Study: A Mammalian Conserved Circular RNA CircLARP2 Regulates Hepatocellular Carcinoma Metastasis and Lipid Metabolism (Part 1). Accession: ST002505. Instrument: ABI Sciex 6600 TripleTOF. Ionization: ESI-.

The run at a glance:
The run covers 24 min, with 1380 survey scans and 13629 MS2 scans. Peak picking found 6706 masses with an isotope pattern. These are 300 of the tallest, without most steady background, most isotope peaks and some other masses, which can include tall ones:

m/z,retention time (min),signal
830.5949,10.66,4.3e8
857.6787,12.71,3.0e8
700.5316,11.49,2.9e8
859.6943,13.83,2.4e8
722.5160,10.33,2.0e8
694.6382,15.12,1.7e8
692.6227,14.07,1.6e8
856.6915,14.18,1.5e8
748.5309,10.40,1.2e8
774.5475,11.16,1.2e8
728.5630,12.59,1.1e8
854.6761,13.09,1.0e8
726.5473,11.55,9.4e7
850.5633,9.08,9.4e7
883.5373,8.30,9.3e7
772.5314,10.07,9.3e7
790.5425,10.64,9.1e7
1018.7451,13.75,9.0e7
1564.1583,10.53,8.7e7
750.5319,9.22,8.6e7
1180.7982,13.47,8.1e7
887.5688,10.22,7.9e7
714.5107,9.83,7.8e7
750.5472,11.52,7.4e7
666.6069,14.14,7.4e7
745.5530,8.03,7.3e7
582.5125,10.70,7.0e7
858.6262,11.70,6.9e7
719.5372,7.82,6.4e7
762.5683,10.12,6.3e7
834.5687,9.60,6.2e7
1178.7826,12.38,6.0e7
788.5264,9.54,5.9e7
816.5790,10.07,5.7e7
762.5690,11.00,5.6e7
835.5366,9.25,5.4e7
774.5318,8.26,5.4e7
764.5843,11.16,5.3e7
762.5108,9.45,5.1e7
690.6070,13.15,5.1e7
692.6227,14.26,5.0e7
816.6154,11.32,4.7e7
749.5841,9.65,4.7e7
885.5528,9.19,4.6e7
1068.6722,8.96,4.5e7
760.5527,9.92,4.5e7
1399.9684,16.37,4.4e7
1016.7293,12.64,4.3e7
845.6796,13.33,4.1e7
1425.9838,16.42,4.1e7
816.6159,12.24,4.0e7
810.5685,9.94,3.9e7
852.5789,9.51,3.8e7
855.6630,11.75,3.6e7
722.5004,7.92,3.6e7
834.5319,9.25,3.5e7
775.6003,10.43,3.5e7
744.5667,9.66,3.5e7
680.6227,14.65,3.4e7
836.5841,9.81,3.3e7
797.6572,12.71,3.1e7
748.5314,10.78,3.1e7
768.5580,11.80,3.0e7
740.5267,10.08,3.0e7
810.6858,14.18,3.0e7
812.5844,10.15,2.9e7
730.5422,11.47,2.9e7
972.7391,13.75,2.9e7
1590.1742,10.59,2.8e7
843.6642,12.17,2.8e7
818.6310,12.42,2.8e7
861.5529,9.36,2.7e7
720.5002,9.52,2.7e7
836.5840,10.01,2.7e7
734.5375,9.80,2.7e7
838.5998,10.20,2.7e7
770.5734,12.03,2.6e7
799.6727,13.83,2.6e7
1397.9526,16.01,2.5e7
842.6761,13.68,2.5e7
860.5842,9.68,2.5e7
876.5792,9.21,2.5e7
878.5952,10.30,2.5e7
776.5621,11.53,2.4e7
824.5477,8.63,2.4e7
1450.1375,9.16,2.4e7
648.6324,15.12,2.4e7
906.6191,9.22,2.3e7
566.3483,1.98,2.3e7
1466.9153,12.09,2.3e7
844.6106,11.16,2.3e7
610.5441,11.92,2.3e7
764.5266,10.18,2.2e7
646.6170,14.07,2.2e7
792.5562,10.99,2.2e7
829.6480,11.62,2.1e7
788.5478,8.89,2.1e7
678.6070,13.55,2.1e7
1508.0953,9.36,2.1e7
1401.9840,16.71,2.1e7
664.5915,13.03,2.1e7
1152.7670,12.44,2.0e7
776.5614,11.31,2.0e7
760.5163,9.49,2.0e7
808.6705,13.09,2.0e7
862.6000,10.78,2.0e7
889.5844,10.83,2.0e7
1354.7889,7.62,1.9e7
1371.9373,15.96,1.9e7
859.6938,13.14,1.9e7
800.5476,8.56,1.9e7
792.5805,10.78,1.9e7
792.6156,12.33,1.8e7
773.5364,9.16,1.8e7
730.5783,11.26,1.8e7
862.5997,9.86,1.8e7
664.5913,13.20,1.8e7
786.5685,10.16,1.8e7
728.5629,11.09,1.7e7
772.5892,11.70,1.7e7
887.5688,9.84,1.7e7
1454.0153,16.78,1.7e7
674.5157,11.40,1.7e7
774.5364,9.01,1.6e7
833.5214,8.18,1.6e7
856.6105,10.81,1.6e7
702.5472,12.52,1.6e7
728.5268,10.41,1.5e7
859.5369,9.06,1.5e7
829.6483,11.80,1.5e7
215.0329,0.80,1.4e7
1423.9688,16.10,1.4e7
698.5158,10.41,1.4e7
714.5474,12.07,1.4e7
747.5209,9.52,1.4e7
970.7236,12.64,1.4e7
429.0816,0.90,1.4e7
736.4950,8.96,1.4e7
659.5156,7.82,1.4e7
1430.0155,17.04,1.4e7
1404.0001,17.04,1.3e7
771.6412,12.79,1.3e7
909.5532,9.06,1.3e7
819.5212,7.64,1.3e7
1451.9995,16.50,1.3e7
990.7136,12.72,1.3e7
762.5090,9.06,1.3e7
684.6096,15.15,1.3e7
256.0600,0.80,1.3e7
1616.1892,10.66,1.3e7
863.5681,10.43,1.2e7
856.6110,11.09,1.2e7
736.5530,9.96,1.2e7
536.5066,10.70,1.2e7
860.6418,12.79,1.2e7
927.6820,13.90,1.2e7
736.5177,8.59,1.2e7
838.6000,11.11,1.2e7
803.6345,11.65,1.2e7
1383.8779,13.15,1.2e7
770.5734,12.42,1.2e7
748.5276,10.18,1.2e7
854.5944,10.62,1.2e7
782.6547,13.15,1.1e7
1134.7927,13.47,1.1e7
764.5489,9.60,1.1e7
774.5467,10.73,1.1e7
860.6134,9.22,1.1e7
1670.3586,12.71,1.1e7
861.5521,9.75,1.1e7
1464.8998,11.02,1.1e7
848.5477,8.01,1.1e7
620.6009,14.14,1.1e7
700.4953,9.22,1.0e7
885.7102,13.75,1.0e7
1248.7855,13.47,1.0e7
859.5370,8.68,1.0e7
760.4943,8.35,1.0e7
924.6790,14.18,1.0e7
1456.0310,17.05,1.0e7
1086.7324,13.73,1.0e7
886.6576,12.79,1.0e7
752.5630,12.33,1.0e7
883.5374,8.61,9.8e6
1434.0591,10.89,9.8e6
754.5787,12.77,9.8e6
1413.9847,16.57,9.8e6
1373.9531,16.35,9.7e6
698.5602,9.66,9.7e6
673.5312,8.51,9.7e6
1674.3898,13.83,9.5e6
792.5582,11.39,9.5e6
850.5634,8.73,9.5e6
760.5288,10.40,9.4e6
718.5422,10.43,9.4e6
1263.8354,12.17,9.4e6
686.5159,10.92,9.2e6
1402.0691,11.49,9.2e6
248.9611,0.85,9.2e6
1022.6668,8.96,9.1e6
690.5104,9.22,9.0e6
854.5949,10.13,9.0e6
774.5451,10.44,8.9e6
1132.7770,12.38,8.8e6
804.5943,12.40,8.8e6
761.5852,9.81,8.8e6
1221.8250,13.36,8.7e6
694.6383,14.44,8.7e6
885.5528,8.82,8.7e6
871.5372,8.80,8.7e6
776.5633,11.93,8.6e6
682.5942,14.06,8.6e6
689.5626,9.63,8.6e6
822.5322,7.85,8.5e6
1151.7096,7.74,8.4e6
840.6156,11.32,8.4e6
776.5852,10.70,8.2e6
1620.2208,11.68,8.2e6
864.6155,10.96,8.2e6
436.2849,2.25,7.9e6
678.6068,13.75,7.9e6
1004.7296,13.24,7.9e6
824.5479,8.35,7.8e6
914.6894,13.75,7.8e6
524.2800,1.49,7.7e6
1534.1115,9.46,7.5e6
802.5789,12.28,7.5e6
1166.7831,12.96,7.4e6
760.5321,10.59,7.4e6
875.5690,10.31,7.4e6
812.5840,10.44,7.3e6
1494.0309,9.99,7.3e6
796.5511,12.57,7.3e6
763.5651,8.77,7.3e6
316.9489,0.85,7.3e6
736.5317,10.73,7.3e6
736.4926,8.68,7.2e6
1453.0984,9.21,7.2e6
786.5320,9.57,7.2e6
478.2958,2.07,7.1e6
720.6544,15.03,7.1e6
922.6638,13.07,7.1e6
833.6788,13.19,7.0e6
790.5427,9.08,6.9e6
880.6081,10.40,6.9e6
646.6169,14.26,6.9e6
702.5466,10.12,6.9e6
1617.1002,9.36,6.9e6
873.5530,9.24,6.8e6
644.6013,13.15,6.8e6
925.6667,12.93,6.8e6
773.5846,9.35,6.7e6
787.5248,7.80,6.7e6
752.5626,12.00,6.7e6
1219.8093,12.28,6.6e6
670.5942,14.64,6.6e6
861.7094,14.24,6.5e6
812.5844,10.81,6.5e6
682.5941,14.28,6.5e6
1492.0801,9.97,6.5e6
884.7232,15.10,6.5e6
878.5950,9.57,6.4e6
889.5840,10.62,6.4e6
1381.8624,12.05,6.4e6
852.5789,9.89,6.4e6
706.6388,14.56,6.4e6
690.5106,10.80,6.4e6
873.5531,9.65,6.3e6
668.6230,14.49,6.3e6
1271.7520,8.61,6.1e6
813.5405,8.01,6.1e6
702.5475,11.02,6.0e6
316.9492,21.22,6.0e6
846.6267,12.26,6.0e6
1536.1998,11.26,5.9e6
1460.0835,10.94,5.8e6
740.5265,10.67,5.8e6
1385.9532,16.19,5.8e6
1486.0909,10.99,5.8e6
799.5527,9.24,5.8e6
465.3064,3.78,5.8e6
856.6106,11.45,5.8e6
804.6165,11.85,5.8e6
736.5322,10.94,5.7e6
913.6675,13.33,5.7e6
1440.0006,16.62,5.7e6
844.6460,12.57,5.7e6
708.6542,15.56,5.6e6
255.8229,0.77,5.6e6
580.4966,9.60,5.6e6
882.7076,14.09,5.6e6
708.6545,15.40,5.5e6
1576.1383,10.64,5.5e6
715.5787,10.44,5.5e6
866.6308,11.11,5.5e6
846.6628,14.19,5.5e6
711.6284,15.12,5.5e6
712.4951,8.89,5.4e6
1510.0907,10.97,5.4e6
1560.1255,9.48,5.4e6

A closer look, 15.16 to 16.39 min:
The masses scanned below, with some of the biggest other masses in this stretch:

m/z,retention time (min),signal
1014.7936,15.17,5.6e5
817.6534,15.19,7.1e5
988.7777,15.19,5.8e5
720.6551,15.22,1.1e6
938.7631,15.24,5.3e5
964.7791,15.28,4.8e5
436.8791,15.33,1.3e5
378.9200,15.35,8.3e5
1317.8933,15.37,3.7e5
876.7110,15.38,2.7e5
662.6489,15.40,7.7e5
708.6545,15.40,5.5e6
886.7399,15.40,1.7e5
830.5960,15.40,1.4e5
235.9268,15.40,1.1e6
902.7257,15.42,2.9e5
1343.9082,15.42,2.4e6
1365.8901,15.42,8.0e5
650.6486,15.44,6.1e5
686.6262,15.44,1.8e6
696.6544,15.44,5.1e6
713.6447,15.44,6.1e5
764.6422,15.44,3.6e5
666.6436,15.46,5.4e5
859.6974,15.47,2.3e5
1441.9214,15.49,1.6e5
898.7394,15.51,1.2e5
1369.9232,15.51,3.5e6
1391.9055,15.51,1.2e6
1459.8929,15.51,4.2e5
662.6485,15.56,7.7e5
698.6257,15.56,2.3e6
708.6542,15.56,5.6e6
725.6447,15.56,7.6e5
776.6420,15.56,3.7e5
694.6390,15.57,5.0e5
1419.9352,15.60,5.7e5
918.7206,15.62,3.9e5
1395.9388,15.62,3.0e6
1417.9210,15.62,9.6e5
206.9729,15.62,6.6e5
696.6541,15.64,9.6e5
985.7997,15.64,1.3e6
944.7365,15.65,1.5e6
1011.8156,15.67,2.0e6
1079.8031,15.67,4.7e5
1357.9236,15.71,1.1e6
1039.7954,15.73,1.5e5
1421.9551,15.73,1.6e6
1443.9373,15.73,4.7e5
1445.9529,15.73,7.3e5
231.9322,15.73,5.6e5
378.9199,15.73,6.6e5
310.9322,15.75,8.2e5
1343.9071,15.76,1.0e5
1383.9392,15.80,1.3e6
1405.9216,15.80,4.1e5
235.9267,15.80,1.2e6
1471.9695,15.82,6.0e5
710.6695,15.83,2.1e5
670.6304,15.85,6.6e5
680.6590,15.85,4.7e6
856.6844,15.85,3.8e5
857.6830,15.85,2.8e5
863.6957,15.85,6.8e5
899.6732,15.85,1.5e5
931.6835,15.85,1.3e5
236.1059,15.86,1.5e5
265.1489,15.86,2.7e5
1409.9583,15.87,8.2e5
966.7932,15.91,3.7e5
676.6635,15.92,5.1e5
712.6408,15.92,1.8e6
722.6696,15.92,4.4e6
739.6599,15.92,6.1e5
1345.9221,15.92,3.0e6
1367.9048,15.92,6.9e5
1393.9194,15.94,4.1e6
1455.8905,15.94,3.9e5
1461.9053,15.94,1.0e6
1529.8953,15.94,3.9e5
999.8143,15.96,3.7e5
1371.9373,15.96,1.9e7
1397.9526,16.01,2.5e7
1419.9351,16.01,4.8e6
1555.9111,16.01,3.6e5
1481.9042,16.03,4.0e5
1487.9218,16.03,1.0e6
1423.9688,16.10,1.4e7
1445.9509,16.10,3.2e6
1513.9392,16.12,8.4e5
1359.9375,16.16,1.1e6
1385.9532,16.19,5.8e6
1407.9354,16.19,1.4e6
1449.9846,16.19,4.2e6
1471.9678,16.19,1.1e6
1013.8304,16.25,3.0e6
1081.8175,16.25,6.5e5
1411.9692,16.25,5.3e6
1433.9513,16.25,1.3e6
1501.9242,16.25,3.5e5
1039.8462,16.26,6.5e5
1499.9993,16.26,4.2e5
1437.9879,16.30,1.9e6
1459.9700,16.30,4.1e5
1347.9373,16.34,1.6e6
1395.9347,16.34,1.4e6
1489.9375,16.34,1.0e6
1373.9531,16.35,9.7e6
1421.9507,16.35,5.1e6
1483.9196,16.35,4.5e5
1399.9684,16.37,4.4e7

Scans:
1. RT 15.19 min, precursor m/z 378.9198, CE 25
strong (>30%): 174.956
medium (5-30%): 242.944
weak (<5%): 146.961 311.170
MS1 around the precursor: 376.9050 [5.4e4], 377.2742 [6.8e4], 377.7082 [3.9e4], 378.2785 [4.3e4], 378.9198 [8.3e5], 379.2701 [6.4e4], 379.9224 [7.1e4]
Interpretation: Reads as inorganic or metal-containing ion.

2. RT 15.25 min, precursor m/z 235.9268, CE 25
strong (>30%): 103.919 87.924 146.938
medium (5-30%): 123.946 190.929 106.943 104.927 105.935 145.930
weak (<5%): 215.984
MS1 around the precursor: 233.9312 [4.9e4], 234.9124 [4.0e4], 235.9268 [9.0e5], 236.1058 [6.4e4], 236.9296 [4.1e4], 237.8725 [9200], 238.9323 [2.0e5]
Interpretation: Reads as inorganic or metal-containing ion.

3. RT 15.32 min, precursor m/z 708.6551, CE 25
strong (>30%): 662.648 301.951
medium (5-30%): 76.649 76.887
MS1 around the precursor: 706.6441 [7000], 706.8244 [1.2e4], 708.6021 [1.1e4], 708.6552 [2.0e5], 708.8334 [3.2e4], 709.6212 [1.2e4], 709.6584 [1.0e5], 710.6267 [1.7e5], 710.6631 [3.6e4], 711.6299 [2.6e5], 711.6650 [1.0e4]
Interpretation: Ion formula probably C44H86NO5-. Likely class: Sphingolipids.
Peaks:
- 662.648 C43H84NO3- loss of CH2O2

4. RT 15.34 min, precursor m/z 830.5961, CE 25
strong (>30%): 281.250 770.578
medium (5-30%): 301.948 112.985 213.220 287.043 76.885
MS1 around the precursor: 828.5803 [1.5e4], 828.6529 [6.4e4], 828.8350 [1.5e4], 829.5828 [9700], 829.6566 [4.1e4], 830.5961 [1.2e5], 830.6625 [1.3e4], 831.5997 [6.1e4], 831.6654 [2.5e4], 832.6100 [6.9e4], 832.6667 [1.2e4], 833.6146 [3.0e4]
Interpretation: C45H85NO10P-; most likely C44H84NO8P as [M+HCOO]-. No structure assigned.
Peaks:
- 281.250 C18H33O2-

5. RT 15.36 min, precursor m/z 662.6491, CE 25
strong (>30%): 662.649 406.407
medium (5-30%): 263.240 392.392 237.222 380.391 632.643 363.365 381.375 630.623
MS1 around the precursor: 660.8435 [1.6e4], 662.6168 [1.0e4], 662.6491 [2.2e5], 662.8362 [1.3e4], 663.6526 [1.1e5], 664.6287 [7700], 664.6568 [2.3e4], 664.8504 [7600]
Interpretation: Elutes with scan 3, which has this ion among its fragments, so it may be a piece formed before the scan. Without that clue: The ion is C43H84NO3-. Likely class: Sphingolipids.
Peaks:
- 237.222 C16H29O-
- 363.365 C25H47O-
- 380.391 C25H50NO-
- 381.375 C25H49O2-
- 392.392 C26H50NO-
- 406.407 C27H52NO-
- 630.623 C42H80NO2- loss of CH4O
- 662.649 C43H84NO3- precursor

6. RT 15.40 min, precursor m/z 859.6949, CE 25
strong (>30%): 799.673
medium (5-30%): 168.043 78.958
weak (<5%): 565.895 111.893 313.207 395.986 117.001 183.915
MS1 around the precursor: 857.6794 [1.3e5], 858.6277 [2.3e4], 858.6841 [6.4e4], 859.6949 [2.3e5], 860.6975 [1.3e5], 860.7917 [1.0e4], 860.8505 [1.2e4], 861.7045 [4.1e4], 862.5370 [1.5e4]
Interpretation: sphingomyelin; SM 42:1;O2; C47H95N2O6P; [M+HCOO]-.
Peaks:
- 168.043 C4H11NO4P-
- 799.673 C46H92N2O6P- loss of C2H4O2

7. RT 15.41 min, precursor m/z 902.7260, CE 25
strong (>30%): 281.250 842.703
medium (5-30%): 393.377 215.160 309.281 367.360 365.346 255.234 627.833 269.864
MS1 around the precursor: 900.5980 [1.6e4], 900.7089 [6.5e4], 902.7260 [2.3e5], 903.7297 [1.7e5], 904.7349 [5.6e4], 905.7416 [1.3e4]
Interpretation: C51H101NO9P-; most likely C50H100NO7P as [M+HCOO]-. No structure assigned. Likely class: Glycerophospholipids.
Peaks:
- 255.234 C16H31O2-
- 281.250 C18H33O2-
- 309.281 C20H37O2-
- 367.360 C24H47O2-
- 842.703 C49H97NO7P- loss of C2H4O2

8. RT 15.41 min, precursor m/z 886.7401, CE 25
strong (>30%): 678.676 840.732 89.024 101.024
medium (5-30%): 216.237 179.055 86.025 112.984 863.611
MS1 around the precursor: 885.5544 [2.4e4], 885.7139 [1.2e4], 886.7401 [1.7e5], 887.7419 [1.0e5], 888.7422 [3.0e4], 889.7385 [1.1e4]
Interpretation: Ion formula probably C51H100NO10-.

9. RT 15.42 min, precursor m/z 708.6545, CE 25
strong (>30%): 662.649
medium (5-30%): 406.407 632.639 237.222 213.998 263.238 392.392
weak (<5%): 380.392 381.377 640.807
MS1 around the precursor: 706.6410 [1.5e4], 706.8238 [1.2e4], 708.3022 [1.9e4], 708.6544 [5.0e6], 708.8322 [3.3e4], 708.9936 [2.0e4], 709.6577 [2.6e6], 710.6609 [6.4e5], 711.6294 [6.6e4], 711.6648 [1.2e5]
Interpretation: The ion is C44H86NO5-. Likely class: Sphingolipids.
Peaks:
- 237.222 C16H29O-
- 263.238 C18H31O-
- 380.392 C25H50NO-
- 392.392 C26H50NO-
- 406.407 C27H52NO-
- 632.639 C42H82NO2- loss of C2H4O3
- 662.649 C43H84NO3- loss of CH2O2

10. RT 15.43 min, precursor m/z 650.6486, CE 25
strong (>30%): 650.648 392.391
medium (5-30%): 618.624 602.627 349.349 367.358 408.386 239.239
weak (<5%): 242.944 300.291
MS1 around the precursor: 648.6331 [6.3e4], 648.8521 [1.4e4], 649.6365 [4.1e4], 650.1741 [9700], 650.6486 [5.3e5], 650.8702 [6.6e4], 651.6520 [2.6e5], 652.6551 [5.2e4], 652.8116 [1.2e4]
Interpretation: The ion is C42H84NO3-. Likely class: Sphingolipids.
Peaks:
- 239.239 C16H31O-
- 300.291 C18H38NO2-
- 349.349 C24H45O-
- 367.358 C24H47O2-
- 392.391 C26H50NO-
- 408.386 C26H50NO2-
- 602.627 C41H80NO- loss of CH4O2
- 650.648 C42H84NO3- precursor

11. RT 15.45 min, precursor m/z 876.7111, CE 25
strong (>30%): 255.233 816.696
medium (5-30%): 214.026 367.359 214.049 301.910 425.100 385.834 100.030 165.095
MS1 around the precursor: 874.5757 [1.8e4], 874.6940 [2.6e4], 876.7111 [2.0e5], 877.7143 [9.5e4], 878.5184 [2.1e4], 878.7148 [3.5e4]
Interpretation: C49H99NO9P-; most likely C48H98NO7P as [M+HCOO]-. No structure assigned.
Peaks:
- 214.049 C5H13NO6P-
- 255.233 C16H31O2-
- 367.359 C24H47O2-

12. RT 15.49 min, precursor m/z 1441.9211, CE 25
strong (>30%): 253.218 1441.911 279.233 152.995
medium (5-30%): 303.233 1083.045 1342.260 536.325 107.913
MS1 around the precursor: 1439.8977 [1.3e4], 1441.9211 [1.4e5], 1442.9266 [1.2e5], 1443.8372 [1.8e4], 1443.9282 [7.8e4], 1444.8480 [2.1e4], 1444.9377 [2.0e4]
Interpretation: The ion is C79H136NaO17P2-. Likely class: Glycerophospholipids. Another ion of the same compound would help confirm this.
Peaks:
- 253.218 C16H29O2-
- 279.233 C18H31O2-
- 303.233 C20H31O2-
- 1441.911 C79H136NaO17P2- precursor

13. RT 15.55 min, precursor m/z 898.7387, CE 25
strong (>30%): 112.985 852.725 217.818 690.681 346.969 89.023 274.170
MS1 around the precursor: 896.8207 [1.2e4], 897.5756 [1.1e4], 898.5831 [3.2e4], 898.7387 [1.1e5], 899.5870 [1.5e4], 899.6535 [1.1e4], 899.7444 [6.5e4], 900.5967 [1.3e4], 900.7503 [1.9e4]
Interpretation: Ion formula probably C52H100NO10-. Some main peaks are unassigned, so the spectrum may be mixed.

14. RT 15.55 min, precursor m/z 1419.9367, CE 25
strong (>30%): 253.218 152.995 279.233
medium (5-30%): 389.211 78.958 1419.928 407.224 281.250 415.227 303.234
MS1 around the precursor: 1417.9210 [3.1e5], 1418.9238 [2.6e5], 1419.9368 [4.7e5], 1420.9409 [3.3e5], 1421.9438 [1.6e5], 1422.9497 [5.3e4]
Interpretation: The ion is C79H137O17P2-. Likely class: Glycerophospholipids.
Peaks:
- 152.995 C3H6O5P-
- 253.218 C16H29O2-
- 279.233 C18H31O2-
- 281.250 C18H33O2-
- 303.234 C20H31O2-
- 389.211 C19H34O6P-
- 407.224 C26H31O4-
- 415.227 C21H36O6P-
- 1419.928 C79H137O17P2- precursor

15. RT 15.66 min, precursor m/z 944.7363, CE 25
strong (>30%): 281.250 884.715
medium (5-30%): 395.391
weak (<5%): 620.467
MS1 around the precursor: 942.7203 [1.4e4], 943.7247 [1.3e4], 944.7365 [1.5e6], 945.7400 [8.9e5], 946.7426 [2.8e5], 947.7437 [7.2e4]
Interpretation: The fragments point to phosphatidylcholine: PC 18:1_26:0, C52H102NO8P, [M+HCOO]-.
Peaks:
- 281.250 C18H33O2-
- 395.391 C26H51O2-
- 884.715 C51H99NO8P- loss of C2H4O2

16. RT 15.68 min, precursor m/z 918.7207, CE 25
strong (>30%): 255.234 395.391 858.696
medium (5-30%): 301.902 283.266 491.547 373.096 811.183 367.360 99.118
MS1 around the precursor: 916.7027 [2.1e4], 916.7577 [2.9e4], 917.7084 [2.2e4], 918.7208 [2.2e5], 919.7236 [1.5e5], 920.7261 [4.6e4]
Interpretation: Lipid: PC 16:0_26:0 (C50H100NO8P, [M+HCOO]-).
Peaks:
- 99.118 C7H15-
- 255.234 C16H31O2-
- 283.266 C18H35O2-
- 367.360 C24H47O2-
- 395.391 C26H51O2-
- 858.696 C49H97NO8P- loss of C2H4O2

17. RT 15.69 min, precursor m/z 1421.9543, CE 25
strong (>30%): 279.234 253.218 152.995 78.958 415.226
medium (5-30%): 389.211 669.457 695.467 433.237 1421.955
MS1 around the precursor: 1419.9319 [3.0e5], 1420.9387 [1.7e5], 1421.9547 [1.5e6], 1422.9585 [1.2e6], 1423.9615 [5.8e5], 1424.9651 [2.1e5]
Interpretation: C79H139O17P2-; most likely C79H140O17P2 as [M-H]-. No structure assigned. Likely class: Glycerophospholipids.
Peaks:
- 152.995 C3H6O5P-
- 253.218 C16H29O2-
- 279.234 C18H31O2-
- 389.211 C19H34O6P-
- 415.226 C21H36O6P-
- 433.237 C21H38O7P-
- 1421.955 C79H139O17P2- precursor

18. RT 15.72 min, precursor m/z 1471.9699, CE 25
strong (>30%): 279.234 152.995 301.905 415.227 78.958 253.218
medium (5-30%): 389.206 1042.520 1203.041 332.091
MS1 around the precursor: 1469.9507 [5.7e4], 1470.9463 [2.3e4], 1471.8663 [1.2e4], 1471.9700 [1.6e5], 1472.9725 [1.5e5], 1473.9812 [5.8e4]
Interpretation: Ion formula probably C83H141O17P2-. Likely class: Glycerophospholipids.
Peaks:
- 253.218 C16H29O2-
- 279.234 C18H31O2-
- 415.227 C21H36O6P-
- 1042.520 C52H84O17P2-•

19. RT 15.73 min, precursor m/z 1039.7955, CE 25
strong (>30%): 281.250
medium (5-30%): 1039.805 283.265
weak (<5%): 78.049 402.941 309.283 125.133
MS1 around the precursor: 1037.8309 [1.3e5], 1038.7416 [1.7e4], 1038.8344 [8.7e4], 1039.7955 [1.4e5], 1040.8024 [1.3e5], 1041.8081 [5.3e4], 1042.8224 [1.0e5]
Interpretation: [M-H]- of C60H113O11P; a weak lead is CCCCCCCCC=CCCCCCCCCCC(=O)OC(COC(=O)CCCCCCCC=CCCCCCCCC)COP(=O)(O)OCC(CO)OC(=O)CCCCCCCCCCCCCCC or something close to it. Likely class: Glycerophospholipids.
Peaks:
- 281.250 C18H33O2-
- 283.265 C18H35O2-
- 1039.805 C60H112O11P- precursor

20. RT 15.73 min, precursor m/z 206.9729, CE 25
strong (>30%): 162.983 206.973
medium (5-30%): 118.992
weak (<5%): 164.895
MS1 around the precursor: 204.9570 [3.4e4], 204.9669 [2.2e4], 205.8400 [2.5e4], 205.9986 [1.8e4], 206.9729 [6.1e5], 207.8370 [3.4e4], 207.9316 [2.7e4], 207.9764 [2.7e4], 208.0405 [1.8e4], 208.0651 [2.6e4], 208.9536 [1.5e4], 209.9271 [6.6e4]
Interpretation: Reads as inorganic or metal-containing ion.

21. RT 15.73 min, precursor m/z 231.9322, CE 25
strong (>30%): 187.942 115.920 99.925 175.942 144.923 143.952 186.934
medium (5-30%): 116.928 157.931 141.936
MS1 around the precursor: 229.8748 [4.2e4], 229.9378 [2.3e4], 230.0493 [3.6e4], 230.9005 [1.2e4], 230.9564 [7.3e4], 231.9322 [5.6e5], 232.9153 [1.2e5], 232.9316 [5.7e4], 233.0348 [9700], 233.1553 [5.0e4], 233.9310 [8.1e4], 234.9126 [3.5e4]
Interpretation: Reads as inorganic or metal-containing ion.

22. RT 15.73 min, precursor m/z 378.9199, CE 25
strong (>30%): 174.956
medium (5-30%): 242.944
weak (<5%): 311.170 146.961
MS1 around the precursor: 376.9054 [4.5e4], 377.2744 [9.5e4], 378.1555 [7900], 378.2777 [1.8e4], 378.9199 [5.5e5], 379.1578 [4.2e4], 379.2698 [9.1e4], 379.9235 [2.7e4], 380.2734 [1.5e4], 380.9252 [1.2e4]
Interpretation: Reads as inorganic or metal-containing ion.

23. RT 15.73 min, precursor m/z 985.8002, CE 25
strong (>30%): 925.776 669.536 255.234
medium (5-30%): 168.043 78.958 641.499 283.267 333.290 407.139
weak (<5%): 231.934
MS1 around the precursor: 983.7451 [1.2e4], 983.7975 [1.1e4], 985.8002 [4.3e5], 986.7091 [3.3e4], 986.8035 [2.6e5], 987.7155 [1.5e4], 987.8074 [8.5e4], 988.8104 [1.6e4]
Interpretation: C56H110N2O9P-; most likely C55H109N2O7P as [M+HCOO]-. No structure assigned.
Peaks:
- 168.043 C4H11NO4P-
- 255.234 C16H31O2-
- 669.536 C38H74N2O5P-
- 925.776 C54H106N2O7P- loss of C2H4O2
Chance of each structure for C55H109N2O7P [M+HCOO]-:
- 9% CCCCCCCCCCCC=CC(OC(=O)CCCCCCCCCCCCCCC)C(COP(=O)([O-])OCC[N+](C)(C)C)NC(=O)CCCCCCCCCCCCCCCCC
- 9% CCCCCCCCCCCCCC=CC(OC(=O)CCCCCCCCCCCCCCC)C(COP(=O)([O-])OCC[N+](C)(C)C)NC(=O)CCCCCCCCCCCCCCC
- 82% something else

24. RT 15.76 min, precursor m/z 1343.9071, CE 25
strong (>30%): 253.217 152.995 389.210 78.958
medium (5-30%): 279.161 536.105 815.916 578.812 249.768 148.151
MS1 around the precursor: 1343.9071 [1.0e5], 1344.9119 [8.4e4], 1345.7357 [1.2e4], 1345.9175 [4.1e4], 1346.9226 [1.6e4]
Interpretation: Likely the lipid CL 64:4 (C73H134O17P2, [M-H]-).

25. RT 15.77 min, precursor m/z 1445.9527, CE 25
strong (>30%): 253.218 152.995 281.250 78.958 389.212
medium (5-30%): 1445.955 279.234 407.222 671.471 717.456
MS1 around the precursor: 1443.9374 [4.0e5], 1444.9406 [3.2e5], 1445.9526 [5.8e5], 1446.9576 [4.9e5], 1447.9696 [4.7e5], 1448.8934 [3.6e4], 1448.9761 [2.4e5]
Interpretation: Tentatively the lipid CL 72:9 (C81H140O17P2, [M-H]-).
Peaks:
- 253.218 C16H29O2-
- 279.234 C18H31O2-
- 281.250 C18H33O2-
- 389.212 C19H34O6P-
- 407.222 C19H36O7P-
- 1445.955 C81H139O17P2- precursor

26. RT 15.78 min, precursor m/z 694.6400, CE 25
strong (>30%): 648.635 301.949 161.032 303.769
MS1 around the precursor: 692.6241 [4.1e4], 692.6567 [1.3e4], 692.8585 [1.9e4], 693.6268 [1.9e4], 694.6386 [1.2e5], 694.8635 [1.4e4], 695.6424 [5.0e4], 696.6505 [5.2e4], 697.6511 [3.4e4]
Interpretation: The ion is C43H84NO5-. A better scan would help confirm this.

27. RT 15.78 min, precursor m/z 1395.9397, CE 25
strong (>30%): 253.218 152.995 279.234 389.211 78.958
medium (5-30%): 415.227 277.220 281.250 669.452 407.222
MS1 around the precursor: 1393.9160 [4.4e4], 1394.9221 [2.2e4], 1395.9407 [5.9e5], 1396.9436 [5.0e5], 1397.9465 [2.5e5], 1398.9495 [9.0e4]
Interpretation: Ion formula probably C77H137O17P2-.
Peaks:
- 152.995 C3H6O5P-
- 253.218 C16H29O2-
- 279.234 C18H31O2-
- 281.250 C18H33O2-
- 389.211 C19H34O6P-
- 407.222 C19H36O7P-
- 415.227 C21H36O6P-

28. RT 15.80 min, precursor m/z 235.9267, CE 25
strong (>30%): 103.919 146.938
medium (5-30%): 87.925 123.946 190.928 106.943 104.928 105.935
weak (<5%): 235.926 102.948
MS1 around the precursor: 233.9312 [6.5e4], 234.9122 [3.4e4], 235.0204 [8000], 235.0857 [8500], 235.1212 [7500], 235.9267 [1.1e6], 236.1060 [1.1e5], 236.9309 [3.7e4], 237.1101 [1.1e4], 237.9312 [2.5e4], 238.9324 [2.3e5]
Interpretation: Reads as inorganic or metal-containing ion.

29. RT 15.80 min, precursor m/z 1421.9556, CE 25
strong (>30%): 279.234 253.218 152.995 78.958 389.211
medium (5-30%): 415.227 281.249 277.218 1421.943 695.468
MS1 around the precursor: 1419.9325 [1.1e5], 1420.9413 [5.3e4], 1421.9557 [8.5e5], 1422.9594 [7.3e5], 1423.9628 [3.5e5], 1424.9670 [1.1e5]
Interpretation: C79H139O17P2-; most likely C79H140O17P2 as [M-H]-. No structure assigned. Likely class: Glycerophospholipids.
Peaks:
- 152.995 C3H6O5P-
- 253.218 C16H29O2-
- 277.218 C18H29O2-
- 279.234 C18H31O2-
- 281.249 C18H33O2-
- 389.211 C19H34O6P-
- 415.227 C21H36O6P-
- 1421.943 C79H139O17P2- precursor

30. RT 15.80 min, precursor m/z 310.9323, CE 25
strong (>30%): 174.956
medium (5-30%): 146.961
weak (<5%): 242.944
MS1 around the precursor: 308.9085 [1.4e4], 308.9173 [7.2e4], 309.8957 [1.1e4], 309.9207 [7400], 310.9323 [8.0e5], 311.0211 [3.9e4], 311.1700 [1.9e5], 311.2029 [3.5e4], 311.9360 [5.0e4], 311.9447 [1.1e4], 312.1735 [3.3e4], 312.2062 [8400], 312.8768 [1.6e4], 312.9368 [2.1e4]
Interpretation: Reads as inorganic or metal-containing ion.

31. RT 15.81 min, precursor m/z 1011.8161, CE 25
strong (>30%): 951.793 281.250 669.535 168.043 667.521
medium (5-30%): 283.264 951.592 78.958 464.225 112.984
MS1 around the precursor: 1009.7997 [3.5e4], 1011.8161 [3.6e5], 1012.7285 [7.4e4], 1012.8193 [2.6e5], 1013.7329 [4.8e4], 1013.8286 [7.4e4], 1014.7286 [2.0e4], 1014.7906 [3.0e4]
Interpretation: Ion formula probably C58H112N2O9P-.
Peaks:
- 168.043 C4H11NO4P-
- 281.250 C18H33O2-
- 283.264 C18H35O2-
- 667.521 C38H72N2O5P-
- 951.793 C56H108N2O7P- loss of C2H4O2
Chance of each structure for C57H111N2O7P [M+HCOO]-:
- 16% CCCCCCC=CCCCCCCCCCC(=O)OC(C=CCCCCCCCCCCCCC)C(COP(=O)([O-])OCC[N+](C)(C)C)NC(=O)CCCCCCCCCCCCCCC
- 8% CCCCCCC=CCCCCCCCCCC(=O)OC(C=CCCCCCCCCCCC)C(COP(=O)([O-])OCC[N+](C)(C)C)NC(=O)CCCCCCCCCCCCCCCCC
- 76% something else

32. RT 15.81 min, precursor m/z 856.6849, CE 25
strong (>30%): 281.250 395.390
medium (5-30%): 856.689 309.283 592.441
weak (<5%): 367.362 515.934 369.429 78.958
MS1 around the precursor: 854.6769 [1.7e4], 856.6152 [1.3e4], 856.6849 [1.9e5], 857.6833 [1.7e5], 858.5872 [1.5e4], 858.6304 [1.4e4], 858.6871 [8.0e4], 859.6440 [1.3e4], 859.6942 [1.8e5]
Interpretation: [M-H]- of PE 44:1, C49H96NO8P.
Peaks:
- 281.250 C18H33O2-
- 395.390 C26H51O2-
- 856.689 C49H95NO8P- precursor

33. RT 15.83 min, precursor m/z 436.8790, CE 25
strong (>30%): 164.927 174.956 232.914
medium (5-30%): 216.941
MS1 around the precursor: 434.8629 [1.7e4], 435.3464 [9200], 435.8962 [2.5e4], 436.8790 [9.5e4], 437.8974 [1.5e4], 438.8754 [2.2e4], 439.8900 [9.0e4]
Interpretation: Reads as inorganic or metal-containing ion.

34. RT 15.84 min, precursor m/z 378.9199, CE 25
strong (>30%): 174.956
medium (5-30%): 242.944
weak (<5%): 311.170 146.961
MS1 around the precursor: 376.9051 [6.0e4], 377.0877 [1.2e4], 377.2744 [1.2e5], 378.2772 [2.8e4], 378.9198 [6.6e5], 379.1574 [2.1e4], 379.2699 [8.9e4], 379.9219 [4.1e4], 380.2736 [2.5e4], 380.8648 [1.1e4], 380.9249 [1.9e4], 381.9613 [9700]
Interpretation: Reads as inorganic or metal-containing ion.

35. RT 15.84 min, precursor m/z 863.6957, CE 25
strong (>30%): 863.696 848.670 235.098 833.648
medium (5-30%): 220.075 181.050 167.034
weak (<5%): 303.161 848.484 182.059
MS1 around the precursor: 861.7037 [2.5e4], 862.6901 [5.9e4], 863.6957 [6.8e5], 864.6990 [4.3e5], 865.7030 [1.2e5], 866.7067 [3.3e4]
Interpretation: Tentatively Ubiquinol, COc1c(O)c(C)c(CC=C(C)CCC=C(C)CCC=C(C)CCC=C(C)CCC=C(C)CCC=C(C)CCC=C(C)CCC=C(C)CCC=C(C)CCC=C(C)C)c(O)c1OC (C59H92O4, [M-H]-). Likely class: Prenol lipids.
Peaks:
- 220.075 C12H12O4-•
- 235.098 C13H15O4-
- 303.161 C18H23O4-
- 833.648 C57H85O4- loss of C2H6
- 848.670 C58H88O4-•
- 863.696 C59H91O4- precursor
Chance of each structure for C59H92O4 [M-H]-:
- 58% Ubiquinol, COc1c(O)c(C)c(CC=C(C)CCC=C(C)CCC=C(C)CCC=C(C)CCC=C(C)CCC=C(C)CCC=C(C)CCC=C(C)CCC=C(C)CCC=C(C)C)c(O)c1OC
- 12% COc1c(O)c(C)c2c(c1OC)OC(C)(CCC=C(C)CCC=C(C)CCC=C(C)CCC=C(C)CCC=C(C)CCC=C(C)CCC=C(C)CCC=C(C)CCC=C(C)C)CC2
- 30% something else

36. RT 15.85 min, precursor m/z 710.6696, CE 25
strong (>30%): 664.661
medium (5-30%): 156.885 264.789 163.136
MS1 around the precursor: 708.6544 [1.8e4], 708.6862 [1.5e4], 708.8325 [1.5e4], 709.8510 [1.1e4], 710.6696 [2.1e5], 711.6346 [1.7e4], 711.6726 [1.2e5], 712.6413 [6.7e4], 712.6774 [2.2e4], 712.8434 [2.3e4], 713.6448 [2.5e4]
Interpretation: The ion is C44H88NO5-. Likely class: Sphingolipids.
Peaks:
- 664.661 C43H86NO3- loss of CH2O2

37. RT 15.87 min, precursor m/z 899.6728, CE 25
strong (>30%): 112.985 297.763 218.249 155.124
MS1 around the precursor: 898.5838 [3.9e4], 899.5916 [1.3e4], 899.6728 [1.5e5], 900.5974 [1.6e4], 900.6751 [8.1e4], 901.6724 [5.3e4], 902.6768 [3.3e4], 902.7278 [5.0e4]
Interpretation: Appears at about the same time as scan 35, and together they fit one molecule, C59H92O4, as [M-H]- there and [M+Cl]- here. So this ion is probably C59H92ClO4-.

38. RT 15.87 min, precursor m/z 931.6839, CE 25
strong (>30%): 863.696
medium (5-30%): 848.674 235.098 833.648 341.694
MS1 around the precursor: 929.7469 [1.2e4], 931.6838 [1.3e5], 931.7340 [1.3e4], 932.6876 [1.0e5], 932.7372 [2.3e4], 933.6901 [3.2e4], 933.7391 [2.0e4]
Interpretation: Comes out with scan 35, and the two masses fit one molecule, C59H92O4, as [M-H]- there and [M-H+HCOONa]- here. So this ion is probably C60H92NaO6-.
Peaks:
- 235.098 C13H15O4-
- 848.674 C58H88O4-•
- 863.696 C59H91O4- loss of CHNaO2

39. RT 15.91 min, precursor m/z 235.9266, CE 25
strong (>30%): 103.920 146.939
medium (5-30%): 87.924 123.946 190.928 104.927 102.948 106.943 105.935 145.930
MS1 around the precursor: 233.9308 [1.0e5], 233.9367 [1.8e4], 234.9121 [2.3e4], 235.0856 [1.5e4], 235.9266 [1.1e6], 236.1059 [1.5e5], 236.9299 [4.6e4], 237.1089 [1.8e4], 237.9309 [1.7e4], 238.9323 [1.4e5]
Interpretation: Reads as inorganic or metal-containing ion.

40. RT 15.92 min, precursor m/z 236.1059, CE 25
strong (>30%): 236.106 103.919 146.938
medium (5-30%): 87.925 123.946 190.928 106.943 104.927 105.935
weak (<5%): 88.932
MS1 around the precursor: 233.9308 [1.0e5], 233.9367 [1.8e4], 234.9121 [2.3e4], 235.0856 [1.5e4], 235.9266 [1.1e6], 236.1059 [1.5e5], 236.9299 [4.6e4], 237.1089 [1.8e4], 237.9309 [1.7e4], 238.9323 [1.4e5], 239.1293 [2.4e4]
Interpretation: Reads as inorganic or metal-containing ion. The spectrum may be mixed.

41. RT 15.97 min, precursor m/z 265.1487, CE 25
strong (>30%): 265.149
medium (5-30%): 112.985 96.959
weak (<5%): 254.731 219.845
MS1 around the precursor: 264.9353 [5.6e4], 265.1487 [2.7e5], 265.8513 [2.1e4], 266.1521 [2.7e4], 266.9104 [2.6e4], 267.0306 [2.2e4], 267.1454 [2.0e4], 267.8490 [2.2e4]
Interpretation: Ion formula probably C12H25O4S-.

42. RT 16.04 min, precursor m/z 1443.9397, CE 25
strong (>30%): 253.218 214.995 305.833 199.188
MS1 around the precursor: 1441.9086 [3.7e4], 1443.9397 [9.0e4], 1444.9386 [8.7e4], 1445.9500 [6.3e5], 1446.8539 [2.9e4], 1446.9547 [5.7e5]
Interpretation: This mass peaks at the same time as that of scan 17, and together they fit one molecule, C79H140O17P2, as [M-H]- there and [M+Na-2H]- here. Going by this scan only: Ion formula probably C81H137O17P2-.

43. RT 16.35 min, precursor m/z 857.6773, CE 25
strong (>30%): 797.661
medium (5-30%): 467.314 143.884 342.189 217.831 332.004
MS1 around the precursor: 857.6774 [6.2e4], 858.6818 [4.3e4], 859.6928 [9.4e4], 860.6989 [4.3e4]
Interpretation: Ion formula probably C48H94N2O8P-. A better scan would help confirm this.

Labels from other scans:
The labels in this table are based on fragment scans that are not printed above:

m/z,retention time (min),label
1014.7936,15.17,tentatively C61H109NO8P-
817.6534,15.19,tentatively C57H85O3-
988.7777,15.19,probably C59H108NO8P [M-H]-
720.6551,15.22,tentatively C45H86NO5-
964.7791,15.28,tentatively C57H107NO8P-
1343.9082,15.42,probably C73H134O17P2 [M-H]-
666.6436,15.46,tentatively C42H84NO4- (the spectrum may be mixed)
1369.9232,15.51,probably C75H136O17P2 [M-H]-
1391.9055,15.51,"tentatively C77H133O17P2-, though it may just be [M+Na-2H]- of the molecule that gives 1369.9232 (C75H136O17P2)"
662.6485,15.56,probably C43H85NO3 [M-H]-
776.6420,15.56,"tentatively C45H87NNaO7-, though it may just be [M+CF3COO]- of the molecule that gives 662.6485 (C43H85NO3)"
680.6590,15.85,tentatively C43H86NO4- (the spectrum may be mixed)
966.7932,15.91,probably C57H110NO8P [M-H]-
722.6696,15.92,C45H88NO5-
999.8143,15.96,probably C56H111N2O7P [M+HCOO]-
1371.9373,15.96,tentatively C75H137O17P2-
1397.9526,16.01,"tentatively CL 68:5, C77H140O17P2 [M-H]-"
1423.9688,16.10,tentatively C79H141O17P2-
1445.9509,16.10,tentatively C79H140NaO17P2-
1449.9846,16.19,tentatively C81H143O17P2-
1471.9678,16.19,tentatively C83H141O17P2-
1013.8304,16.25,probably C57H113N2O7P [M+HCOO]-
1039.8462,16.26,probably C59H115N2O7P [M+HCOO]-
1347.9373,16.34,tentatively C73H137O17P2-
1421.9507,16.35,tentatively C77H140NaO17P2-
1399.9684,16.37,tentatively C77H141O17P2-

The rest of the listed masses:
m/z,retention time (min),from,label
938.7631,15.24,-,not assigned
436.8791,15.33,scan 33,probably an inorganic or metal-containing ion
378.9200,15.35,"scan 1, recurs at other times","probably an inorganic or metal-containing ion (perhaps background, or a peak's tail)"
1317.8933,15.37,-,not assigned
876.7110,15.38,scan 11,probably C48H98NO7P [M+HCOO]-
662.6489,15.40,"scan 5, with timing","C43H84NO3-, probably an in-source fragment of the molecule that gives 708.6545 (tentatively C44H86NO5-)"
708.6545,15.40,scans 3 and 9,tentatively C44H86NO5-
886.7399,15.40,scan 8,tentatively C51H100NO10-
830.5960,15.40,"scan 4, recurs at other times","probably C44H84NO8P [M+HCOO]- (perhaps background, or a peak's tail)"
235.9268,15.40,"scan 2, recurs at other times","probably an inorganic or metal-containing ion (perhaps background, or a peak's tail)"
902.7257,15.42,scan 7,probably C50H100NO7P [M+HCOO]-
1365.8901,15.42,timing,probably [M+Na-2H]- of the molecule that gives 1343.9082 (C73H134O17P2)
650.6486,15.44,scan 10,"C42H84NO3-, which with 696.6544, 686.6262, 713.6447 and 764.6422 fits [M-H]- of C42H85NO3"
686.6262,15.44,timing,probably [M+Cl]- of the molecule that gives 650.6486 (C42H85NO3)
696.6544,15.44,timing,probably [M+HCOO]- of the molecule that gives 650.6486 (C42H85NO3)
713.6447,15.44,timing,probably [M+NO3]- of the molecule that gives 650.6486 (C42H85NO3)
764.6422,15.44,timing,probably [M+CF3COO]- of the molecule that gives 650.6486 (C42H85NO3)
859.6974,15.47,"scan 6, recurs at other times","SM 42:1;O2, C47H95N2O6P [M+HCOO]- (perhaps background, or a peak's tail)"
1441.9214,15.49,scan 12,probably C79H136NaO17P2-
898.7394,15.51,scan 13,tentatively C52H100NO10- (the spectrum may be mixed)
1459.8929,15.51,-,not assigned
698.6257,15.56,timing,probably [M+Cl]- of the molecule that gives 662.6485 (C43H85NO3)
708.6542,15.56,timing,probably [M+HCOO]- of the molecule that gives 662.6485 (C43H85NO3)
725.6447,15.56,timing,probably [M+NO3]- of the molecule that gives 662.6485 (C43H85NO3)
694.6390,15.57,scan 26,probably C43H84NO5-
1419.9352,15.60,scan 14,C79H137O17P2-
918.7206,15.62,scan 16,"PC 16:0_26:0, C50H100NO8P [M+HCOO]-"
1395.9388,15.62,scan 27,tentatively C77H137O17P2-
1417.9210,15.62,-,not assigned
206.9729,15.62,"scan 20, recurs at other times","probably an inorganic or metal-containing ion (perhaps background, or a peak's tail)"
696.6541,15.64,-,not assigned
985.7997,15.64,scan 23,probably C55H109N2O7P [M+HCOO]-
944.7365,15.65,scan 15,"PC 18:1_26:0, C52H102NO8P [M+HCOO]-"
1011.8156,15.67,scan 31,tentatively C58H112N2O9P-
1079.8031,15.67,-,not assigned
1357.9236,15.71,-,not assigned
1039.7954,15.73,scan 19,"tentatively CCCCCCCCC=CCCCCCCCCCC(=O)OC(COC(=O)CCCCCCCC=CCCCCCCCC)COP(=O)(O)OCC(CO)OC(=O)CCCCCCCCCCCCCCC or an isomer, C60H113O11P [M-H]-"
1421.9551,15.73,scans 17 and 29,probably C79H140O17P2 [M-H]-
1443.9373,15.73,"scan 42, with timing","tentatively C81H137O17P2-, though it may just be [M+Na-2H]- of the molecule that gives 1421.9551 (C79H140O17P2)"
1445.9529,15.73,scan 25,"tentatively CL 72:9, C81H140O17P2 [M-H]-"
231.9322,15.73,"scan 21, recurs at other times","probably an inorganic or metal-containing ion (perhaps background, or a peak's tail)"
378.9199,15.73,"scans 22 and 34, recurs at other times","probably an inorganic or metal-containing ion (perhaps background, or a peak's tail)"
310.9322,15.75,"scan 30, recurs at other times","probably an inorganic or metal-containing ion (perhaps background, or a peak's tail)"
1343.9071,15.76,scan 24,"likely CL 64:4, C73H134O17P2 [M-H]-"
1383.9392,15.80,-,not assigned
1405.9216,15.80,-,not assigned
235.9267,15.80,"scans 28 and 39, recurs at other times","probably an inorganic or metal-containing ion (perhaps background, or a peak's tail)"
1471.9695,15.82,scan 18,tentatively C83H141O17P2-
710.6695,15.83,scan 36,C44H88NO5-
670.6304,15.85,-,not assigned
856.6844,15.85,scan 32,"PE 44:1, C49H96NO8P [M-H]-"
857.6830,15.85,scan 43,tentatively C48H94N2O8P-
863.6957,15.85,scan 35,"tentatively Ubiquinol, C59H92O4 [M-H]-"
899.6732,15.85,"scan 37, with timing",probably [M+Cl]- of the molecule that gives 863.6957 (tentatively Ubiquinol)
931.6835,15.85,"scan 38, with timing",probably [M-H+HCOONa]- of the molecule that gives 863.6957 (tentatively Ubiquinol)
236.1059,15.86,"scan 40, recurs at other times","probably an inorganic or metal-containing ion (perhaps background, or a peak's tail)"
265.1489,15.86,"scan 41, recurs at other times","tentatively C12H25O4S- (perhaps background, or a peak's tail)"
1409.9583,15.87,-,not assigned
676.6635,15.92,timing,probably [M-H]- of the molecule that gives 722.6696 (C44H87NO3)
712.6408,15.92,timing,probably [M+Cl]- of the molecule that gives 722.6696 (C44H87NO3)
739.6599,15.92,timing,probably [M+NO3]- of the molecule that gives 722.6696 (C44H87NO3)
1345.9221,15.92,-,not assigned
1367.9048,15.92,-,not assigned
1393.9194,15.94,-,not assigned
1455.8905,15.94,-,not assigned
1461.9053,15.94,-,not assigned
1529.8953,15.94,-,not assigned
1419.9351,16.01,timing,probably [M+Na-2H]- of the molecule that gives 1397.9526 (tentatively CL 68:5)
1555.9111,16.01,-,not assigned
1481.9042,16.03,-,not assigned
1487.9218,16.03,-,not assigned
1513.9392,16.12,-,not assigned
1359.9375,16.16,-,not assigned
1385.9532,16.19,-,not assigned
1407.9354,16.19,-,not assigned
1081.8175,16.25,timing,probably [M+HCOO+HCOONa]- of the molecule that gives 1013.8304 (C57H113N2O7P)
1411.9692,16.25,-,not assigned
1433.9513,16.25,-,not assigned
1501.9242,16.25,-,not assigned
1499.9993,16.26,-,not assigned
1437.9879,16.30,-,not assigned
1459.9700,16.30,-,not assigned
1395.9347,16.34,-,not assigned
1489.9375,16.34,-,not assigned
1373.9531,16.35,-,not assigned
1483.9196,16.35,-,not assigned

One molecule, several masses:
- At 15.42 min, 2 masses probably come from one molecule, C73H134O17P2: 1343.9082 [M-H]- and 1365.8901 [M+Na-2H]-.
- At 15.44 min, 5 masses probably come from one molecule, C42H85NO3: 650.6486 [M-H]-, 696.6544 [M+HCOO]-, 686.6262 [M+Cl]-, 713.6447 [M+NO3]- and 764.6422 [M+CF3COO]-.
- At 15.56 min, 4 masses probably come from one molecule, C43H85NO3: 662.6485 [M-H]-, 708.6542 [M+HCOO]-, 698.6257 [M+Cl]- and 725.6447 [M+NO3]-.
- At 15.85 min, 3 masses probably come from one molecule, tentatively Ubiquinol (C59H92O4): 863.6957 [M-H]-, 899.6732 [M+Cl]- and 931.6835 [M-H+HCOONa]-.
- At 15.92 min, 4 masses probably come from one molecule, C44H87NO3: 722.6696 [M+HCOO]-, 676.6635 [M-H]-, 712.6408 [M+Cl]- and 739.6599 [M+NO3]-.
- At 16.01 min, 2 masses probably come from one molecule, tentatively CL 68:5 (C77H140O17P2): 1397.9526 [M-H]- and 1419.9351 [M+Na-2H]-.
- At 16.25 min, 2 masses probably come from one molecule, C57H113N2O7P: 1013.8304 [M+HCOO]- and 1081.8175 [M+HCOO+HCOONa]-.